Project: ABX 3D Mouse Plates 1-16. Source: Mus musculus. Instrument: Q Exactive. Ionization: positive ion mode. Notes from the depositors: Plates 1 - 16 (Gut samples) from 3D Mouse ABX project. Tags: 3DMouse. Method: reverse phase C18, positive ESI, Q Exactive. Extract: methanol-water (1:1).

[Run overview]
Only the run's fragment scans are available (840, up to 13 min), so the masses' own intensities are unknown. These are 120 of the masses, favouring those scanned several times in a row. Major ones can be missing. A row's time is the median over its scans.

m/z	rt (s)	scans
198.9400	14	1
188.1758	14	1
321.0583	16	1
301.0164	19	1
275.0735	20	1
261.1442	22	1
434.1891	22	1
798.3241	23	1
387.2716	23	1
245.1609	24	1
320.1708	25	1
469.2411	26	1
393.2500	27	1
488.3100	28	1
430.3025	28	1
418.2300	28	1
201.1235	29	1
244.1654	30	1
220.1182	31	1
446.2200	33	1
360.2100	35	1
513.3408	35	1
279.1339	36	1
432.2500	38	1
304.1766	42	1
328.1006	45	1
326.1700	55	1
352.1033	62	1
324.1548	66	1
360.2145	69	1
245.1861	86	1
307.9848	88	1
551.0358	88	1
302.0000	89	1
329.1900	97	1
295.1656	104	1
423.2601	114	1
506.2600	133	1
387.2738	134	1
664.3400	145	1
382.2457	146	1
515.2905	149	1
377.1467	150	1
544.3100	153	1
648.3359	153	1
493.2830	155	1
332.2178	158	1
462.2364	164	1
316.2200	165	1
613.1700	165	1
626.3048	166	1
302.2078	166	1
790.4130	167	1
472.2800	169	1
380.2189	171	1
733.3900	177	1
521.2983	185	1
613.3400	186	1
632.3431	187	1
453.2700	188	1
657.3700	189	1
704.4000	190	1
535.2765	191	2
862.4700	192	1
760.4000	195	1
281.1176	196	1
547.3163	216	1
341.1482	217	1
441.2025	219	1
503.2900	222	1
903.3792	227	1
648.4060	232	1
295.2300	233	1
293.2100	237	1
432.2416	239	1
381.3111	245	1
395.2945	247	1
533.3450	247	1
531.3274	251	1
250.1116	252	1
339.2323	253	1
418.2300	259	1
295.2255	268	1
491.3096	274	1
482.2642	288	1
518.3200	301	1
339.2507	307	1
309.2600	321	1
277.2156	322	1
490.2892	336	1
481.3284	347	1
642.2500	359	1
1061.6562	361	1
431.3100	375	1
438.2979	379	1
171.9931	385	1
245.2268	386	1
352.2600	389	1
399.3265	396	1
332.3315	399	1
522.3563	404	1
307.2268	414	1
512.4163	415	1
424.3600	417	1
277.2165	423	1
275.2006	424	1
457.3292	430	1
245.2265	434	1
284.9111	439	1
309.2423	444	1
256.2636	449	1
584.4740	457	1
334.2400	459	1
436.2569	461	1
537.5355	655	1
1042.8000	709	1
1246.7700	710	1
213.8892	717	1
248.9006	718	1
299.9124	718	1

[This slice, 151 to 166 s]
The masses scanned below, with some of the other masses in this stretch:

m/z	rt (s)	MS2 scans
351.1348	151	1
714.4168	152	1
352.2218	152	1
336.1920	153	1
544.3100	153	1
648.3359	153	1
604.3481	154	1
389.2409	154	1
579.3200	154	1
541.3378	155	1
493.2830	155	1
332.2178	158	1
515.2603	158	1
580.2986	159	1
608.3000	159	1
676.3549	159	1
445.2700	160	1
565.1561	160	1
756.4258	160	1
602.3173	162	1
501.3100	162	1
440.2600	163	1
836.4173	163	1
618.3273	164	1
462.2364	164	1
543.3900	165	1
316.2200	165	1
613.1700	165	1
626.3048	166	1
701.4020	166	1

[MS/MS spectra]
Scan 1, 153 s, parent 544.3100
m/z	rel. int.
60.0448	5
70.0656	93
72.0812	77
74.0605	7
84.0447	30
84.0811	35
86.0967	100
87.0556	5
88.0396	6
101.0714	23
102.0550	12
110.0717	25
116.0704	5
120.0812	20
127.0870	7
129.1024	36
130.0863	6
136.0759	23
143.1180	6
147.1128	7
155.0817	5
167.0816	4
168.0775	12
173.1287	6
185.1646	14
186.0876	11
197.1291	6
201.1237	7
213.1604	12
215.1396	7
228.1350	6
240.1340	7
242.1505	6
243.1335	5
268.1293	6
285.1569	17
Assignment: C26H43N5NaO6+; most likely C26H43N5O6 as [M+Na]+. No structure assigned. Confidence 0.84. Class: Polypeptides. This ion alone may not settle the call.
Peak formulas, by exact mass:
- 268.1293 C12H18N3O4+
- 243.1335 C11H19N2O4+
- 242.1505 C11H20N3O3+
- 240.1340 C11H18N3O3+
- 228.1350 C10H18N3O3+
- 215.1396 C10H19N2O3+
- 213.1604 C11H21N2O2+
- 201.1237 C9H17N2O3+
- 197.1291 C10H17N2O2+
- 186.0876 C7H12N3O3+
- 185.1646 C10H21N2O+
- 173.1287 C8H17N2O2+
- 168.0775 C7H10N3O2+
- 167.0816 C8H11N2O2+
- 155.0817 C7H11N2O2+
- 147.1128 C6H15N2O2+
- 143.1180 C7H15N2O+
- 136.0759 C8H10NO+
- 130.0863 C6H12NO2+
- 127.0870 C6H11N2O+
- 120.0812 C8H10N+
- 116.0704 C5H10NO2+
- 110.0717 C5H8N3+
- 102.0550 C4H8NO2+
- 101.0714 C4H9N2O+
- 88.0396 C3H6NO2+
- 87.0556 C3H7N2O+
- 86.0967 C5H12N+
- 84.0811 C5H10N+
- 84.0447 C4H6NO+
- 74.0605 C3H8NO+
- 72.0812 C4H10N+
- 70.0656 C4H8N+
- 60.0448 C2H6NO+

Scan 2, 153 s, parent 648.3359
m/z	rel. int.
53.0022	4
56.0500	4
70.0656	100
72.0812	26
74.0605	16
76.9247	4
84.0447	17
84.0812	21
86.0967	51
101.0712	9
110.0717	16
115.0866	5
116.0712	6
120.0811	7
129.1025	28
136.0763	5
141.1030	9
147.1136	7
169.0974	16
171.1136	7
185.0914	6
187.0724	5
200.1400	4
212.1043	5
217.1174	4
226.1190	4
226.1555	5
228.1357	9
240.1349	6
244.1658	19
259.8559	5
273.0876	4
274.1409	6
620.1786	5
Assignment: C30H46N7O9+; most likely C30H45N7O9 as [M+H]+. No structure assigned. This scan alone may not settle the call. Confidence 0.81.
Peak formulas, by exact mass:
- 244.1658 C11H22N3O3+
- 240.1349 C11H18N3O3+
- 226.1555 C11H20N3O2+
- 226.1190 C10H16N3O3+
- 200.1400 C9H18N3O2+
- 171.1136 C8H15N2O2+
- 169.0974 C8H13N2O2+
- 147.1136 C6H15N2O2+
- 141.1030 C7H13N2O+
- 136.0763 C8H10NO+
- 120.0811 C8H10N+
- 116.0712 C5H10NO2+
- 115.0866 C5H11N2O+
- 110.0717 C5H8N3+
- 101.0712 C4H9N2O+
- 86.0967 C5H12N+
- 84.0812 C5H10N+
- 84.0447 C4H6NO+
- 74.0605 C3H8NO+
- 72.0812 C4H10N+
- 70.0656 C4H8N+
Structure candidates for C30H45N7O9 [M+H]+, most likely first:
- 0.12 CC(C)CC(N)C(=O)NC(CC(N)=O)C(=O)N1CCCC1C(=O)NC(C)C(=O)NC(C)C(=O)NC(Cc1ccc(O)cc1)C(=O)O (in silico)
- 0.88 none of these

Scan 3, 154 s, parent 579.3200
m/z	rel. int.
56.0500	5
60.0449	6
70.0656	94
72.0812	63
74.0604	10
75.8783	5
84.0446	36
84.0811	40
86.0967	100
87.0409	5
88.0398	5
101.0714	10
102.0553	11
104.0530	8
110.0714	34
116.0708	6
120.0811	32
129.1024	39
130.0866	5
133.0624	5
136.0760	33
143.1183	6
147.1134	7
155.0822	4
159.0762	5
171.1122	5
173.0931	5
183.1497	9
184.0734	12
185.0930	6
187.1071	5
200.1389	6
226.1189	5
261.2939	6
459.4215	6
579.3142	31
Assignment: Low-mass fragments fit 159.0762 C6H11N2O3+, 147.1134 C6H15N2O2+, 143.1183 C7H15N2O+, 136.0760 C8H10NO+, 120.0811 C8H10N+, 116.0708 C5H10NO2+, 110.0714 C5H8N3+, 102.0553 C4H8NO2+, 101.0714 C4H9N2O+, 86.0967 C5H12N+, 84.0811 C5H10N+, 84.0446 C4H6NO+, 74.0604 C3H8NO+, 72.0812 C4H10N+, 70.0656 C4H8N+, 60.0449 C2H6NO+.

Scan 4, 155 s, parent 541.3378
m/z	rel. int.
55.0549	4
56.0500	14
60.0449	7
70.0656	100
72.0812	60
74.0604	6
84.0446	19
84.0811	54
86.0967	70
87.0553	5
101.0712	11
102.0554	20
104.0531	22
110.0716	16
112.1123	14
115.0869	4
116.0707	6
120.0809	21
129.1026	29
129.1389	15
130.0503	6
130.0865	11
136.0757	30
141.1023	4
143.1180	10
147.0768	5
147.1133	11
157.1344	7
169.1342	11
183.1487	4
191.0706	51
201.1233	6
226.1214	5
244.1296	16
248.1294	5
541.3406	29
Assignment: Tentative composition C30H45N4O5+. Confidence 0.63.
Peak formulas, by exact mass:
- 541.3406 C30H45N4O5+ (precursor)
- 248.1294 C14H18NO3+
- 244.1296 C10H18N3O4+
- 201.1233 C9H17N2O3+
- 191.0706 C11H11O3+
- 183.1487 C10H19N2O+
- 169.1342 C9H17N2O+
- 157.1344 C8H17N2O+
- 147.1133 C6H15N2O2+
- 147.0768 C5H11N2O3+
- 143.1180 C7H15N2O+
- 141.1023 C7H13N2O+
- 136.0757 C8H10NO+
- 130.0865 C6H12NO2+
- 130.0503 C5H8NO3+
- 129.1389 C7H17N2+
- 120.0809 C8H10N+
- 116.0707 C5H10NO2+
- 115.0869 C5H11N2O+
- 112.1123 C7H14N+
- 110.0716 C5H8N3+
- 102.0554 C4H8NO2+
- 101.0712 C4H9N2O+
- 87.0553 C3H7N2O+
- 86.0967 C5H12N+
- 84.0811 C5H10N+
- 84.0446 C4H6NO+
- 74.0604 C3H8NO+
- 72.0812 C4H10N+
- 70.0656 C4H8N+
- 60.0449 C2H6NO+
- 56.0500 C3H6N+
- 55.0549 C4H7+

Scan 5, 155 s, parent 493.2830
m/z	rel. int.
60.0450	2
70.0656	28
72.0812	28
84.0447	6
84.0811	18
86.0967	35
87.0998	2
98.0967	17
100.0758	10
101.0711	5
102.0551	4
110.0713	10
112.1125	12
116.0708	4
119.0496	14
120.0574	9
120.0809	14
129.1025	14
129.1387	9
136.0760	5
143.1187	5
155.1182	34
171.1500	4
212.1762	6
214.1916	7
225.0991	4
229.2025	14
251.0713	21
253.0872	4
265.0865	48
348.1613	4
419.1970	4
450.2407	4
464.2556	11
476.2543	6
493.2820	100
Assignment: Tentative composition C28H37N4O4+. Confidence 0.50.
Peak formulas, by exact mass:
- 493.2820 C28H37N4O4+ (precursor)
- 476.2543 C28H34N3O4+
- 464.2556 C27H34N3O4+
- 450.2407 C26H32N3O4+
- 419.1970 C25H27N2O4+
- 348.1613 C22H22NO3+
- 265.0865 C17H13O3+
- 253.0872 C16H13O3+
- 251.0713 C16H11O3+
- 229.2025 C11H25N4O+
- 225.0991 C9H13N4O3+
- 214.1916 C11H24N3O+
- 212.1762 C11H22N3O+
- 171.1500 C9H19N2O+
- 155.1182 C8H15N2O+
- 143.1187 C7H15N2O+
- 136.0760 C8H10NO+
- 129.1387 C7H17N2+
- 120.0809 C8H10N+
- 120.0574 C8H8O+•
- 119.0496 C8H7O+
- 116.0708 C5H10NO2+
- 112.1125 C7H14N+
- 110.0713 C5H8N3+
- 102.0551 C4H8NO2+
- 101.0711 C4H9N2O+
- 100.0758 C5H10NO+
- 98.0967 C6H12N+
- 86.0967 C5H12N+
- 84.0811 C5H10N+
- 84.0447 C4H6NO+
- 72.0812 C4H10N+
- 70.0656 C4H8N+
- 60.0450 C2H6NO+
Structure candidates for C28H36N4O4 [M+H]+, most likely first:
- 0.21 O=C1C2c3cc(ccc3OC2c2ccc(O)cc2)C2CC(O)=NCCCN1CCCCNCCCN2
- 0.79 none of these

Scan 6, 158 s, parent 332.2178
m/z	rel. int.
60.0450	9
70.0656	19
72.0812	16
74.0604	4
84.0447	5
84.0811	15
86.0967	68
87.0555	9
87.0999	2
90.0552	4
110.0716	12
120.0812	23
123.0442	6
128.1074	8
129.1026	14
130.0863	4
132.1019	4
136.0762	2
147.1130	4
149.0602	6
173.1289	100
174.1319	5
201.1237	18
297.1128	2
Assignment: C15H30N3O5+; most likely C15H29N3O5 as [M+H]+. No structure assigned. Confidence 0.94. Class: Carboxylic acids and derivatives.
Peak formulas, by exact mass:
- 201.1237 C9H17N2O3+
- 173.1289 C8H17N2O2+
- 149.0602 C9H9O2+
- 130.0863 C6H12NO2+
- 128.1074 C7H14NO+
- 123.0442 C7H7O2+
- 120.0812 C8H10N+
- 110.0716 C5H8N3+
- 90.0552 C3H8NO2+
- 87.0555 C3H7N2O+
- 86.0967 C5H12N+
- 84.0811 C5H10N+
- 84.0447 C4H6NO+
- 72.0812 C4H10N+
- 70.0656 C4H8N+
- 60.0450 C2H6NO+
Structure candidates for C15H29N3O5 [M+H]+, most likely first:
- 0.16 Ser-Ile-Ile, CCC(C)C(NC(=O)C(NC(=O)C(N)CO)C(C)CC)C(=O)O
- 0.10 Ser-Ile-Leu, CCC(C)C(NC(=O)C(N)CO)C(=O)NC(CC(C)C)C(=O)O
- 0.04 Ser-Leu-Leu, CC(C)CC(NC(=O)C(CC(C)C)NC(=O)C(N)CO)C(=O)O
- 0.04 Ser-Leu-Ile, CCC(C)C(NC(=O)C(CC(C)C)NC(=O)C(N)CO)C(=O)O
- 0.66 none of these

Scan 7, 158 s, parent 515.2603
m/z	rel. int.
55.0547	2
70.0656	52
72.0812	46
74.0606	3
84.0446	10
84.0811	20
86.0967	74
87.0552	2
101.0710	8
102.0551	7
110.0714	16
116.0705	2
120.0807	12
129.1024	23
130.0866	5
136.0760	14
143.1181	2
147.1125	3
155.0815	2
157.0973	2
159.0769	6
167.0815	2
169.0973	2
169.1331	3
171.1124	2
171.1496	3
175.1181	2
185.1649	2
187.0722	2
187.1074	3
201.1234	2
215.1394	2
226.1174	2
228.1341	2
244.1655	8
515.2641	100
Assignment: Tentative composition C28H36N4NaO4+. This ion alone may not settle the call. Confidence 0.52.
Peak formulas, by exact mass:
- 515.2641 C28H36N4NaO4+ (precursor)
- 244.1655 C11H22N3O3+
- 171.1496 C9H19N2O+
- 159.0769 C6H11N2O3+
- 147.1125 C6H15N2O2+
- 136.0760 C8H10NO+
- 130.0866 C6H12NO2+
- 120.0807 C8H10N+
- 110.0714 C5H8N3+
- 102.0551 C4H8NO2+
- 101.0710 C4H9N2O+
- 86.0967 C5H12N+
- 84.0811 C5H10N+
- 84.0446 C4H6NO+
- 72.0812 C4H10N+
- 70.0656 C4H8N+

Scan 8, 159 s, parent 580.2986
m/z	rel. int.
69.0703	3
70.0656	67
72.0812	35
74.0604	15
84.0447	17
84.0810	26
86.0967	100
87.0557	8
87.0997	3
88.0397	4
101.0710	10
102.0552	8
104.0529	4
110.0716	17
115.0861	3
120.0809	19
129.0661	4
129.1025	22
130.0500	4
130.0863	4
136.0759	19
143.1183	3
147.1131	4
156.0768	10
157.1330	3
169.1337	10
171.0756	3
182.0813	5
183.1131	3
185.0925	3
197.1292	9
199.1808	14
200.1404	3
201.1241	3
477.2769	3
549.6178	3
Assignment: Tentative composition C25H43N5NaO9+. This ion alone may not settle the call. Confidence 0.58.
Peak formulas, by exact mass:
- 199.1808 C11H23N2O+
- 197.1292 C10H17N2O2+
- 182.0813 C9H12NO3+
- 169.1337 C9H17N2O+
- 156.0768 C6H10N3O2+
- 147.1131 C6H15N2O2+
- 136.0759 C8H10NO+
- 120.0809 C8H10N+
- 110.0716 C5H8N3+
- 102.0552 C4H8NO2+
- 101.0710 C4H9N2O+
- 87.0557 C3H7N2O+
- 86.0967 C5H12N+
- 84.0810 C5H10N+
- 84.0447 C4H6NO+
- 74.0604 C3H8NO+
- 72.0812 C4H10N+
- 70.0656 C4H8N+

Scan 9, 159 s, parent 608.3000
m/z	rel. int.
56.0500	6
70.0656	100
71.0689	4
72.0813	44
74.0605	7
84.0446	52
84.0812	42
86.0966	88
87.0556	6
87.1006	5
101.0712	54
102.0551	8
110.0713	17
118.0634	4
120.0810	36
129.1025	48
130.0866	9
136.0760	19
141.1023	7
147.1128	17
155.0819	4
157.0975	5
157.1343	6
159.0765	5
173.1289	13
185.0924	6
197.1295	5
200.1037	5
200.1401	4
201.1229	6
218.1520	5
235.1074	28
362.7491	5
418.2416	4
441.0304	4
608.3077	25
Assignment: Low-mass fragments fit 173.1289 C8H17N2O2+, 157.1343 C8H17N2O+, 147.1128 C6H15N2O2+, 141.1023 C7H13N2O+, 136.0760 C8H10NO+, 130.0866 C6H12NO2+, 120.0810 C8H10N+, 110.0713 C5H8N3+, 102.0551 C4H8NO2+, 101.0712 C4H9N2O+, 87.0556 C3H7N2O+, 86.0966 C5H12N+, 84.0812 C5H10N+, 84.0446 C4H6NO+, 74.0605 C3H8NO+, 72.0813 C4H10N+, 70.0656 C4H8N+, 56.0500 C3H6N+. Formula candidates: C30H46N3O8S+ 0.14.

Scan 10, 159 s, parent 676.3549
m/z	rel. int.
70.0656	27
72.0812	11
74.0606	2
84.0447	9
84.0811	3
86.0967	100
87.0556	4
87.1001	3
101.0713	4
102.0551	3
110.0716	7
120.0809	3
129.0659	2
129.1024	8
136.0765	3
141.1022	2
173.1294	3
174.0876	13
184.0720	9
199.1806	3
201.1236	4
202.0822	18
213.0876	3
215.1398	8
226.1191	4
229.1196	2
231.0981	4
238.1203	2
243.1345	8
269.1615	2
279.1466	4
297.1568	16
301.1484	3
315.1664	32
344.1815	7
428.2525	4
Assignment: Tentative composition C33H50N5O10+. Confidence 0.52.
Peak formulas, by exact mass:
- 344.1815 C15H26N3O6+
- 297.1568 C13H21N4O4+
- 243.1345 C11H19N2O4+
- 231.0981 C9H15N2O5+
- 215.1398 C10H19N2O3+
- 202.0822 C7H12N3O4+
- 174.0876 C6H12N3O3+
- 110.0716 C5H8N3+
- 101.0713 C4H9N2O+
- 87.0556 C3H7N2O+
- 86.0967 C5H12N+
- 84.0447 C4H6NO+
- 72.0812 C4H10N+
- 70.0656 C4H8N+

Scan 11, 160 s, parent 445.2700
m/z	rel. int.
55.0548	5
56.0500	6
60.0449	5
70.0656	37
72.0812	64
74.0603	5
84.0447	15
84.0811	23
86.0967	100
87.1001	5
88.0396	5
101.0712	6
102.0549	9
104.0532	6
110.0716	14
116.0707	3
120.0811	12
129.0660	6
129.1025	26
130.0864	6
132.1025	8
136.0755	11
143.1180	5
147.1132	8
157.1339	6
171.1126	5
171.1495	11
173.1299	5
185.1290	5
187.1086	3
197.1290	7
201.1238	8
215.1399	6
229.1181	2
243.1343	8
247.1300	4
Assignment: Formula candidates: C25H37N2O5+ 0.72. If C25H37N2O5+: peaks explained: 247.1300 C10H19N2O5+, 243.1343 C11H19N2O4+, 215.1399 C10H19N2O3+, 201.1238 C9H17N2O3+, 197.1290 C10H17N2O2+, 185.1290 C9H17N2O2+, 171.1495 C9H19N2O+, 171.1126 C8H15N2O2+, 157.1339 C8H17N2O+, 147.1132 C6H15N2O2+, 143.1180 C7H15N2O+, 136.0755 C8H10NO+, 132.1025 C6H14NO2+, 130.0864 C6H12NO2+, 129.0660 C5H9N2O2+, 120.0811 C8H10N+, 102.0549 C4H8NO2+, 101.0712 C4H9N2O+, 88.0396 C3H6NO2+, 86.0967 C5H12N+, 84.0811 C5H10N+, 84.0447 C4H6NO+, 74.0603 C3H8NO+, 72.0812 C4H10N+, 70.0656 C4H8N+, 60.0449 C2H6NO+, 56.0500 C3H6N+, 55.0548 C4H7+.

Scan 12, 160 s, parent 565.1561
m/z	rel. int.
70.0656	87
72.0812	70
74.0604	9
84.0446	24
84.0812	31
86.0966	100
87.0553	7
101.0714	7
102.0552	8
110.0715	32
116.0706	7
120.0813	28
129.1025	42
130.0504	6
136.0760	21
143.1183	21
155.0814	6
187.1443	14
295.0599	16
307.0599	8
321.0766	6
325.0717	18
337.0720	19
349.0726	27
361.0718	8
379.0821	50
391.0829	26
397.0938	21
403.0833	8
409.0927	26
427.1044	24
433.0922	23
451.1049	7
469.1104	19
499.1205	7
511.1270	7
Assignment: Low-mass fragments fit 143.1183 C7H15N2O+, 136.0760 C8H10NO+, 130.0504 C5H8NO3+, 120.0813 C8H10N+, 116.0706 C5H10NO2+, 110.0715 C5H8N3+, 102.0552 C4H8NO2+, 101.0714 C4H9N2O+, 87.0553 C3H7N2O+, 86.0966 C5H12N+, 84.0812 C5H10N+, 84.0446 C4H6NO+, 74.0604 C3H8NO+, 72.0812 C4H10N+, 70.0656 C4H8N+.

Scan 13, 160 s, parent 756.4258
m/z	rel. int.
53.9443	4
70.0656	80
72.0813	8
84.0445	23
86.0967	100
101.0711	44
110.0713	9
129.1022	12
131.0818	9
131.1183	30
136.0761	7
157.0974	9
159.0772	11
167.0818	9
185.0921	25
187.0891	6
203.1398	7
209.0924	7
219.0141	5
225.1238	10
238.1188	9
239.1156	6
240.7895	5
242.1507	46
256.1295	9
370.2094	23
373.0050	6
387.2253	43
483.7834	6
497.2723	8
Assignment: C33H58N9O11+; most likely C33H57N9O11 as [M+H]+. No structure assigned. Confidence 0.88. Class: Polypeptides.
Peak formulas, by exact mass:
- 256.1295 C11H18N3O4+
- 242.1507 C11H20N3O3+
- 238.1188 C11H16N3O3+
- 225.1238 C11H17N2O3+
- 219.0141 C7H7O8+
- 209.0924 C10H13N2O3+
- 203.1398 C9H19N2O3+
- 185.0921 C8H13N2O3+
- 167.0818 C8H11N2O2+
- 159.0772 C6H11N2O3+
- 157.0974 C7H13N2O2+
- 136.0761 C8H10NO+
- 131.1183 C6H15N2O+
- 131.0818 C5H11N2O2+
- 110.0713 C5H8N3+
- 101.0711 C4H9N2O+
- 86.0967 C5H12N+
- 84.0445 C4H6NO+
- 72.0813 C4H10N+
- 70.0656 C4H8N+

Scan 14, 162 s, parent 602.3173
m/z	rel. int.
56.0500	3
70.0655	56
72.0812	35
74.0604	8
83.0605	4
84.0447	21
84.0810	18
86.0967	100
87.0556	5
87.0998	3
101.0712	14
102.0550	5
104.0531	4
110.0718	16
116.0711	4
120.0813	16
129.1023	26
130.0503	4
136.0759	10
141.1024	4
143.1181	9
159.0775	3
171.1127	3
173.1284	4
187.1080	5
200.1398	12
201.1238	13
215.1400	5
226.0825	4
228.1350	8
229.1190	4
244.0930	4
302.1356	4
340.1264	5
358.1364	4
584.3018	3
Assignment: Tentative composition C25H44N7O10+. This scan alone may not settle the call. Confidence 0.72.
Peak formulas, by exact mass:
- 340.1264 C13H18N5O6+
- 244.0930 C9H14N3O5+
- 228.1350 C10H18N3O3+
- 226.0825 C9H12N3O4+
- 215.1400 C10H19N2O3+
- 201.1238 C9H17N2O3+
- 200.1398 C9H18N3O2+
- 187.1080 C8H15N2O3+
- 143.1181 C7H15N2O+
- 136.0759 C8H10NO+
- 130.0503 C5H8NO3+
- 120.0813 C8H10N+
- 116.0711 C5H10NO2+
- 110.0718 C5H8N3+
- 102.0550 C4H8NO2+
- 101.0712 C4H9N2O+
- 87.0556 C3H7N2O+
- 86.0967 C5H12N+
- 84.0810 C5H10N+
- 84.0447 C4H6NO+
- 74.0604 C3H8NO+
- 72.0812 C4H10N+
- 70.0655 C4H8N+

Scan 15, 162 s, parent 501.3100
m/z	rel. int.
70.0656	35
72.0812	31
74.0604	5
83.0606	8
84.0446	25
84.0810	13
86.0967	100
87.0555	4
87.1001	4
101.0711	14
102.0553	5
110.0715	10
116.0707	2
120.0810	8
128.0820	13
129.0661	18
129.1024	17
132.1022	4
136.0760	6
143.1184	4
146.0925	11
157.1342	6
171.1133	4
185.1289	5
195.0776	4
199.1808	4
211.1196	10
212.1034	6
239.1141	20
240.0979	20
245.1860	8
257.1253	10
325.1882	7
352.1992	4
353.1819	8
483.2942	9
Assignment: Low-mass fragments fit 157.1342 C8H17N2O+, 146.0925 C5H12N3O2+, 136.0760 C8H10NO+, 129.0661 C5H9N2O2+, 128.0820 C5H10N3O+, 120.0810 C8H10N+, 110.0715 C5H8N3+, 102.0553 C4H8NO2+, 101.0711 C4H9N2O+, 86.0967 C5H12N+, 84.0810 C5H10N+, 84.0446 C4H6NO+, 83.0606 C4H7N2+, 74.0604 C3H8NO+, 72.0812 C4H10N+, 70.0656 C4H8N+.

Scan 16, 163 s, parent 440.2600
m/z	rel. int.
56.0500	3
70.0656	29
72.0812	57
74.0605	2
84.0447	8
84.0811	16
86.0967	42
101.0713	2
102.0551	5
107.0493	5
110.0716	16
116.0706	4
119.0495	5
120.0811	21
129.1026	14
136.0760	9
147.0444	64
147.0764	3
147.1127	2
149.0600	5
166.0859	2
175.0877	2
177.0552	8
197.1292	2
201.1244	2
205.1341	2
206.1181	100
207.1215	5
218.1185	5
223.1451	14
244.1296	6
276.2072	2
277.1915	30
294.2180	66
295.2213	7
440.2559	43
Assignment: Low-mass fragments fit 136.0760 C8H10NO+, 120.0811 C8H10N+, 110.0716 C5H8N3+, 107.0493 C7H7O+, 86.0967 C5H12N+, 84.0811 C5H10N+, 84.0447 C4H6NO+, 72.0812 C4H10N+, 70.0656 C4H8N+.

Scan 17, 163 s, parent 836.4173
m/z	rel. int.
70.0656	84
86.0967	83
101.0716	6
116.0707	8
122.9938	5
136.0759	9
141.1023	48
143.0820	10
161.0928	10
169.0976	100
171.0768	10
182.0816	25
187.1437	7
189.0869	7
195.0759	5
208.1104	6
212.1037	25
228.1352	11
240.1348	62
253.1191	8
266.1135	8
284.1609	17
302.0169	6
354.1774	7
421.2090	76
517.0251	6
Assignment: C37H58N9O13+; most likely C37H57N9O13 as [M+H]+. No structure assigned. Confidence 0.89. Class: Carboxylic acids and derivatives.
Peak formulas, by exact mass:
- 284.1609 C13H22N3O4+
- 266.1135 C12H16N3O4+
- 240.1348 C11H18N3O3+
- 228.1352 C10H18N3O3+
- 212.1037 C9H14N3O3+
- 195.0759 C9H11N2O3+
- 189.0869 C7H13N2O4+
- 187.1437 C9H19N2O2+
- 182.0816 C9H12NO3+
- 171.0768 C7H11N2O3+
- 169.0976 C8H13N2O2+
- 161.0928 C6H13N2O3+
- 143.0820 C6H11N2O2+
- 141.1023 C7H13N2O+
- 136.0759 C8H10NO+
- 116.0707 C5H10NO2+
- 101.0716 C4H9N2O+
- 86.0967 C5H12N+
- 70.0656 C4H8N+
Structure candidates for C37H57N9O13 [M+H]+, most likely first:
- 0.17 CC(C)CC(NC(=O)C(NC(=O)C(N)CO)C(C)O)C(=O)NC(CC(N)=O)C(=O)N1CCCC1C(=O)NC(C)C(=O)NC(C)C(=O)NC(Cc1ccc(O)cc1)C(=O)O (in silico)
- 0.83 none of these

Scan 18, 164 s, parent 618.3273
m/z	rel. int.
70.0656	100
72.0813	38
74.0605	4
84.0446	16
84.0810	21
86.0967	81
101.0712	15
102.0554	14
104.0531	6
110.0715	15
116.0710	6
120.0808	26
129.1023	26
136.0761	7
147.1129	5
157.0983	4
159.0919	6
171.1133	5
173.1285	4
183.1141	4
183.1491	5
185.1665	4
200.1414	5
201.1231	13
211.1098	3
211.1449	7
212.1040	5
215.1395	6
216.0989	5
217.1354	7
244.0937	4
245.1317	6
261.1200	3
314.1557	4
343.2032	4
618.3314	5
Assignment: C29H44N7O8+; most likely C29H43N7O8 as [M+H]+. No structure assigned. This scan alone may not settle the call. Confidence 0.71.
Peak formulas, by exact mass:
- 618.3314 C29H44N7O8+ (precursor)
- 215.1395 C10H19N2O3+
- 212.1040 C9H14N3O3+
- 211.1449 C11H19N2O2+
- 201.1231 C9H17N2O3+
- 183.1491 C10H19N2O+
- 171.1133 C8H15N2O2+
- 159.0919 C10H11N2+
- 147.1129 C6H15N2O2+
- 136.0761 C8H10NO+
- 120.0808 C8H10N+
- 116.0710 C5H10NO2+
- 110.0715 C5H8N3+
- 102.0554 C4H8NO2+
- 101.0712 C4H9N2O+
- 86.0967 C5H12N+
- 84.0810 C5H10N+
- 84.0446 C4H6NO+
- 74.0605 C3H8NO+
- 72.0813 C4H10N+
- 70.0656 C4H8N+

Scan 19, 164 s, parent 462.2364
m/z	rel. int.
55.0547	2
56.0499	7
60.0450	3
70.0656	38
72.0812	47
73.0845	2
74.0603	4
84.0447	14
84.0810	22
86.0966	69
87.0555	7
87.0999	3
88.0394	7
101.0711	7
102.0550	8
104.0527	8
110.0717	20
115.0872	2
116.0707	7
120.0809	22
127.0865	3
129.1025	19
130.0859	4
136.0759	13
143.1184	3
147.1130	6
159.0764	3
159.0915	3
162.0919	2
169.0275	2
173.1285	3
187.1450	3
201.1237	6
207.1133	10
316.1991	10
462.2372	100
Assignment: C25H33N3NaO4+; most likely C25H33N3O4 as [M+Na]+. No structure assigned. This ion alone may not settle the call. Confidence 0.79.
Peak formulas, by exact mass:
- 462.2372 C25H33N3NaO4+ (precursor)
- 316.1991 C16H27N3NaO2+
- 207.1133 C11H15N2O2+
- 201.1237 C9H17N2O3+
- 187.1450 C9H19N2O2+
- 173.1285 C8H17N2O2+
- 147.1130 C6H15N2O2+
- 143.1184 C7H15N2O+
- 136.0759 C8H10NO+
- 130.0859 C6H12NO2+
- 127.0865 C6H11N2O+
- 120.0809 C8H10N+
- 116.0707 C5H10NO2+
- 110.0717 C5H8N3+
- 102.0550 C4H8NO2+
- 101.0711 C4H9N2O+
- 88.0394 C3H6NO2+
- 87.0555 C3H7N2O+
- 86.0966 C5H12N+
- 84.0810 C5H10N+
- 84.0447 C4H6NO+
- 74.0603 C3H8NO+
- 72.0812 C4H10N+
- 70.0656 C4H8N+
- 60.0450 C2H6NO+
- 56.0499 C3H6N+

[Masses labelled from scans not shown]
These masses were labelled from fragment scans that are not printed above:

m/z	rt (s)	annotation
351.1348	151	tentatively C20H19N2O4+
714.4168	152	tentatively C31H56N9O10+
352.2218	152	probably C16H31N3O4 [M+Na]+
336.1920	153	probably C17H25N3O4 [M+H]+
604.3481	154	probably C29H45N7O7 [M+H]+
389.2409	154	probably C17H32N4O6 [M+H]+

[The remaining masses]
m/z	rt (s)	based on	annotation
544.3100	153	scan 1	probably C26H43N5O6 [M+Na]+
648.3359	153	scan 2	probably C30H45N7O9 [M+H]+
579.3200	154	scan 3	unassigned
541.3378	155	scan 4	tentatively C30H45N4O5+
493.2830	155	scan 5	tentatively C28H37N4O4+
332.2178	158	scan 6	probably C15H29N3O5 [M+H]+
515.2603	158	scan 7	tentatively C28H36N4NaO4+
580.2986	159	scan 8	tentatively C25H43N5NaO9+
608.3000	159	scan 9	unassigned
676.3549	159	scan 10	tentatively C33H50N5O10+
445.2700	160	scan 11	unassigned
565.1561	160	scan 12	unassigned
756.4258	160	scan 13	probably C33H57N9O11 [M+H]+
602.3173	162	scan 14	tentatively C25H44N7O10+
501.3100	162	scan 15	unassigned
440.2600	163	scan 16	unassigned
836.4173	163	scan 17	probably C37H57N9O13 [M+H]+
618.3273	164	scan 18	probably C29H43N7O8 [M+H]+
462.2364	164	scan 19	probably C25H33N3O4 [M+Na]+
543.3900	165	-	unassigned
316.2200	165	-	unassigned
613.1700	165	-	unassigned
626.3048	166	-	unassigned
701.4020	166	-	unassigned